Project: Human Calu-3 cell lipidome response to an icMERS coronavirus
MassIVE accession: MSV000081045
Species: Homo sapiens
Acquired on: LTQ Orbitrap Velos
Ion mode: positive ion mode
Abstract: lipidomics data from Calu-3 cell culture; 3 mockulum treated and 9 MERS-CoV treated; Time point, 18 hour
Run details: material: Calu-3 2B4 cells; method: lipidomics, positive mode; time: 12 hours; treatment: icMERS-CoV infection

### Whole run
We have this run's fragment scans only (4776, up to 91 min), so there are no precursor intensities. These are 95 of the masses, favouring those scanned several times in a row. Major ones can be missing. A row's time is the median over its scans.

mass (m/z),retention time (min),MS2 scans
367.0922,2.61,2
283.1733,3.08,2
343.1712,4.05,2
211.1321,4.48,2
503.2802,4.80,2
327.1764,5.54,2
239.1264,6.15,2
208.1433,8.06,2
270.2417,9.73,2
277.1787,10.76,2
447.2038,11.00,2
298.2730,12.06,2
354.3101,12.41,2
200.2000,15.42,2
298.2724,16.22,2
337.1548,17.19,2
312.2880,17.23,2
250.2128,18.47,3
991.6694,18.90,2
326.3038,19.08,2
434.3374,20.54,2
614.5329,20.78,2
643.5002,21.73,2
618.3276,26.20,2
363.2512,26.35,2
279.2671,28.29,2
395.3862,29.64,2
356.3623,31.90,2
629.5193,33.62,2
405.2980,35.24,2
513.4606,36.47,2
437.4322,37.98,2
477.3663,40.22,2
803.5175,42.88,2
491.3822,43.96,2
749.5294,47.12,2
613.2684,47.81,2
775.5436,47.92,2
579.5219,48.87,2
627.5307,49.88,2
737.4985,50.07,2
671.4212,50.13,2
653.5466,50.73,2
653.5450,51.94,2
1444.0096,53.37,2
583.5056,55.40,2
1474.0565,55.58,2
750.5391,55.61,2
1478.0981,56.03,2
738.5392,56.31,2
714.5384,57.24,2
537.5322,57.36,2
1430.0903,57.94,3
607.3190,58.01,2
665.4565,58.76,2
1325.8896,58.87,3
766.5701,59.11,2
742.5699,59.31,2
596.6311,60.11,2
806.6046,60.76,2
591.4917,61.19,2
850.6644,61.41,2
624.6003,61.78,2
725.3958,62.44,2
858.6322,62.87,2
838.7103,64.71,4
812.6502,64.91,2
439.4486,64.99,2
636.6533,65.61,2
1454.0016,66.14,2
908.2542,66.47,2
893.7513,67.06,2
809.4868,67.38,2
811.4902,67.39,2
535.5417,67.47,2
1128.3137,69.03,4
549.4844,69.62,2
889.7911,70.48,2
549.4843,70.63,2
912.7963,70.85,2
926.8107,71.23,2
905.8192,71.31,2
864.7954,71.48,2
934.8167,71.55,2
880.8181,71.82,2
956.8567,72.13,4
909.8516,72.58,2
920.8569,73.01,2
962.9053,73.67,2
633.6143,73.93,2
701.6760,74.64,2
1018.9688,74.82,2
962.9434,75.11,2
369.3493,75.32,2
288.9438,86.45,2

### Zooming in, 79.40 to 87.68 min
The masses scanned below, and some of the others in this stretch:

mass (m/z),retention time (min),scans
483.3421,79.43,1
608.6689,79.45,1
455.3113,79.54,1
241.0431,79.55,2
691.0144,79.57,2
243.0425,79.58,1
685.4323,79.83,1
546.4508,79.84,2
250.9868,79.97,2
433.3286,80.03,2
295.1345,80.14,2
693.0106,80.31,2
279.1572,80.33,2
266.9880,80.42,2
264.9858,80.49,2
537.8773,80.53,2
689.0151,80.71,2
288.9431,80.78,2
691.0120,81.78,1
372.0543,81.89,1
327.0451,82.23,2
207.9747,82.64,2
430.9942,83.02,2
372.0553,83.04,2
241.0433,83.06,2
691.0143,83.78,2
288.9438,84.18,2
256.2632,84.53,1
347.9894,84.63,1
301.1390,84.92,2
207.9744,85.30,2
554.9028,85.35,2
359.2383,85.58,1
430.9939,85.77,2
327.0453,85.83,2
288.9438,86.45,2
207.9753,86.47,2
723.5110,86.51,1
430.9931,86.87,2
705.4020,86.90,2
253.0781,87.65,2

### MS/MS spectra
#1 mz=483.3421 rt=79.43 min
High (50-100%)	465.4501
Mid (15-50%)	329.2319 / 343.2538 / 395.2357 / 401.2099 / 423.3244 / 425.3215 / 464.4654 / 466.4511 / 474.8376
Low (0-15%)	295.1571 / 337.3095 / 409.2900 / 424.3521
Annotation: Tentative composition C29H48NaO4+. This scan alone may not settle the call.

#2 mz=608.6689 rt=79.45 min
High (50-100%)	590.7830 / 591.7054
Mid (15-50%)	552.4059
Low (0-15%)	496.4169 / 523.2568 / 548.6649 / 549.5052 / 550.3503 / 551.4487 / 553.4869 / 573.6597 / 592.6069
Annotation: Likely inorganic or metal-containing ion.

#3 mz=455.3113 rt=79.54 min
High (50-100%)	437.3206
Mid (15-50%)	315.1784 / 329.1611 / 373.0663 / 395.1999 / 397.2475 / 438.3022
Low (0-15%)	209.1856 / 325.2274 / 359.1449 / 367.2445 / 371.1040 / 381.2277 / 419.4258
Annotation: Tentative composition C27H44NaO4+. This ion alone may not settle the call.

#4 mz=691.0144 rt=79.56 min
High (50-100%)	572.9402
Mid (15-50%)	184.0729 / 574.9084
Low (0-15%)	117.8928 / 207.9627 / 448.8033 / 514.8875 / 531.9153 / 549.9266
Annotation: Likely inorganic or metal-containing ion.

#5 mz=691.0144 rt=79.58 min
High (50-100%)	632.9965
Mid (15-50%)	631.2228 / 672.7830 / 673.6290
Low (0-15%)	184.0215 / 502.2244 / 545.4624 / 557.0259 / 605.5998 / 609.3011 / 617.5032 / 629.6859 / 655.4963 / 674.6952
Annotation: Likely inorganic or metal-containing ion. This scan alone may not settle the call.

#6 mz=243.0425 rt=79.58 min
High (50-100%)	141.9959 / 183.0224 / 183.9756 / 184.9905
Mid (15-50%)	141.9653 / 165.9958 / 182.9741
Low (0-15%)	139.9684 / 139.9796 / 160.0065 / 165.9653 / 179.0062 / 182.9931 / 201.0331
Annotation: Neutral losses: C2H2O to 201.0331, C2H4O2 to 183.0224.

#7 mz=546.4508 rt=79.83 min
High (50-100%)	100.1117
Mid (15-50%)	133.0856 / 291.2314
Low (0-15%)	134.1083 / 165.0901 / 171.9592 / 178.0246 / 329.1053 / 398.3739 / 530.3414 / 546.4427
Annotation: Tentative composition C34H60NO4+. This scan alone may not settle the call.
Peak assignments:
  m/z 291.2314 C19H31O2+
  m/z 165.0901 C10H13O2+
  m/z 100.1117 C6H14N+

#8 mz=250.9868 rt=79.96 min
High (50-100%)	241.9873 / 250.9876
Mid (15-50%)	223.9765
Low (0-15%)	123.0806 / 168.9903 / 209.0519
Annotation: Likely inorganic or metal-containing ion.

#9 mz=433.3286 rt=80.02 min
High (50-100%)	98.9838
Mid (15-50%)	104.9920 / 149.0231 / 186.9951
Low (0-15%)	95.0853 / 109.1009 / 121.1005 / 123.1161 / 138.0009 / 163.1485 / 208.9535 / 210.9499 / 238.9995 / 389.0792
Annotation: Tentative composition C27H45O4+. This scan alone may not settle the call. Much of the strong signal is not assigned to this ion.

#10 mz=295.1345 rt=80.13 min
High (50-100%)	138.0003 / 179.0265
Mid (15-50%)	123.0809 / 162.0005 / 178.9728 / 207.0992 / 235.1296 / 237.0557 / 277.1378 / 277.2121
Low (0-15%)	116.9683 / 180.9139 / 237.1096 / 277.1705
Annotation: Low-mass fragments fit 123.0809 C8H11O+.

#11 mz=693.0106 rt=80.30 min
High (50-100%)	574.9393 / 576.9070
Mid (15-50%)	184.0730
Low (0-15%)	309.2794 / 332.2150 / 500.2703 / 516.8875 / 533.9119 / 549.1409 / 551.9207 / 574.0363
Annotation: Likely inorganic or metal-containing ion.

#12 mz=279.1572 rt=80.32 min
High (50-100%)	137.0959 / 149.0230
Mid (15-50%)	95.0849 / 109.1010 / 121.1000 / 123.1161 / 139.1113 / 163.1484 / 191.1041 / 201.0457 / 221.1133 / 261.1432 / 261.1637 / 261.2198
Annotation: [M+H]+ of C16H22O4; a weak lead is Dibutyl phthalate, CCCCOC(=O)c1ccccc1C(=O)OCCCC or something close to it.
Peak assignments:
  m/z 163.1484 C12H19+
  m/z 149.0230 C8H5O3+
  m/z 139.1113 C9H15O+
  m/z 137.0959 C9H13O+
  m/z 123.1161 C9H15+
  m/z 109.1010 C8H13+
  m/z 95.0849 C7H11+

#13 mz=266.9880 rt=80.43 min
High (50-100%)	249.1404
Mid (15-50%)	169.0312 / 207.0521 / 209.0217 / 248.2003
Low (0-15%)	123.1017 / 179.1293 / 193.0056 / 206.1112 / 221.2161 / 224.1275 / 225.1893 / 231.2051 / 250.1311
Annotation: Likely inorganic or metal-containing ion. This scan alone may not settle the call.

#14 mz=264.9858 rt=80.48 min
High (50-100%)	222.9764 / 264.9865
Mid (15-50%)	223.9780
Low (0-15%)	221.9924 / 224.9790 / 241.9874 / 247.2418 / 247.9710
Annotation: Formula candidates: C4H11O9P2+, score 0.12. Neutral losses: C2H2O to 222.9764.

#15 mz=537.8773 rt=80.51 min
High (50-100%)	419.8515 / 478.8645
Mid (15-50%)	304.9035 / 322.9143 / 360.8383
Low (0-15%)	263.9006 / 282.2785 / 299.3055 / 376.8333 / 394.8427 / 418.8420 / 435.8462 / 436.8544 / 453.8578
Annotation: Likely inorganic or metal-containing ion.

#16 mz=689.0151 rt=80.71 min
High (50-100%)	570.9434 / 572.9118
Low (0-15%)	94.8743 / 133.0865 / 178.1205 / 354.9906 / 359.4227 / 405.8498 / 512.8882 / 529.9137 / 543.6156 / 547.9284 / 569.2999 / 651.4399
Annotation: Likely inorganic or metal-containing ion.

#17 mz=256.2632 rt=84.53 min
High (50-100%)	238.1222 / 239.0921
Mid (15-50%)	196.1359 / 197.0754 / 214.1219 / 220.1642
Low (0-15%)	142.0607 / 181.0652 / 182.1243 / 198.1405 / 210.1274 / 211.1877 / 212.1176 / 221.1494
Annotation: Tentative composition C16H34NO+. This scan alone may not settle the call. Much of the strong signal is not assigned to this ion.

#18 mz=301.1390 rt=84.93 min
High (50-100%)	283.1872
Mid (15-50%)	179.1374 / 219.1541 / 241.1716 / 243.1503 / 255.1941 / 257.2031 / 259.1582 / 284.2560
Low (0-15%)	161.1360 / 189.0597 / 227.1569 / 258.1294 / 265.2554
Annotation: Tentative composition C16H22NaO4+. This ion alone may not settle the call. Much of the strong signal is not assigned to this ion.

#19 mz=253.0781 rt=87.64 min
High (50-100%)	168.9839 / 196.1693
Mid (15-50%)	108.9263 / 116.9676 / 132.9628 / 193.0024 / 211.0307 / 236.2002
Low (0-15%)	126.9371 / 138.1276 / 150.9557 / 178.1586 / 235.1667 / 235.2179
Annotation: No confident match or formula.

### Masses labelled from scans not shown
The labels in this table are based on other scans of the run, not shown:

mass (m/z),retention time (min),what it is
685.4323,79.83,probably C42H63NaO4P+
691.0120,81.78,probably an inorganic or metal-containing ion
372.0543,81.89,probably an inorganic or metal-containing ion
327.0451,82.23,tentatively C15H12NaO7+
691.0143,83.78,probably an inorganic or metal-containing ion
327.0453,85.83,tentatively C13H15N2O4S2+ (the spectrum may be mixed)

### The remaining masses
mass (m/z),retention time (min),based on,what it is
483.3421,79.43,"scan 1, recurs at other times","tentatively C29H48NaO4+ (perhaps background, or a peak's tail)"
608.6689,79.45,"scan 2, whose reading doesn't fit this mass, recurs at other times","unassigned (perhaps background, or a peak's tail)"
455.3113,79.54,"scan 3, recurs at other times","tentatively C27H44NaO4+ (perhaps background, or a peak's tail)"
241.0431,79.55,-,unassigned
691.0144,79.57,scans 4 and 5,probably an inorganic or metal-containing ion
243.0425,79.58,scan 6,unassigned
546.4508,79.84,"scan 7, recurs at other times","tentatively C34H60NO4+ (perhaps background, or a peak's tail)"
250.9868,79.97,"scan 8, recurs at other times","probably an inorganic or metal-containing ion (perhaps background, or a peak's tail)"
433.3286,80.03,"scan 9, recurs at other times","tentatively C27H45O4+ (the spectrum may be mixed) (perhaps background, or a peak's tail)"
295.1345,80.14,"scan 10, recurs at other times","unassigned (perhaps background, or a peak's tail)"
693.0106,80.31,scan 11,probably an inorganic or metal-containing ion
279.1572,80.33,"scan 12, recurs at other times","tentatively Dibutyl phthalate or an isomer, C16H22O4 [M+H]+, usually a lab contaminant (perhaps background, or a peak's tail)"
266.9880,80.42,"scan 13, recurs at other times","probably an inorganic or metal-containing ion (perhaps background, or a peak's tail)"
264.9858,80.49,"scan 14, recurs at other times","unassigned (perhaps background, or a peak's tail)"
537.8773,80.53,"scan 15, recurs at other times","probably an inorganic or metal-containing ion (perhaps background, or a peak's tail)"
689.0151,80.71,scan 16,probably an inorganic or metal-containing ion
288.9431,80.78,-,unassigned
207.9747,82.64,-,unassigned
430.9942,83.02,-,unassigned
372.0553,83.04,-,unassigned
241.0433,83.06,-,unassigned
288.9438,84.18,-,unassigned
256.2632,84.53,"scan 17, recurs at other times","tentatively C16H34NO+ (the spectrum may be mixed) (perhaps background, or a peak's tail)"
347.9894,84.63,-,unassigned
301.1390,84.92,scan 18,tentatively C16H22NaO4+ (the spectrum may be mixed)
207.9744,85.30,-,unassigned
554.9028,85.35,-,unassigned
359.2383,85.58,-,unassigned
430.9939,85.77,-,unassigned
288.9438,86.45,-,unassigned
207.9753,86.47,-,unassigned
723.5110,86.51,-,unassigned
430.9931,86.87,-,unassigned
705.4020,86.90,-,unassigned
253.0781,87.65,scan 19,unassigned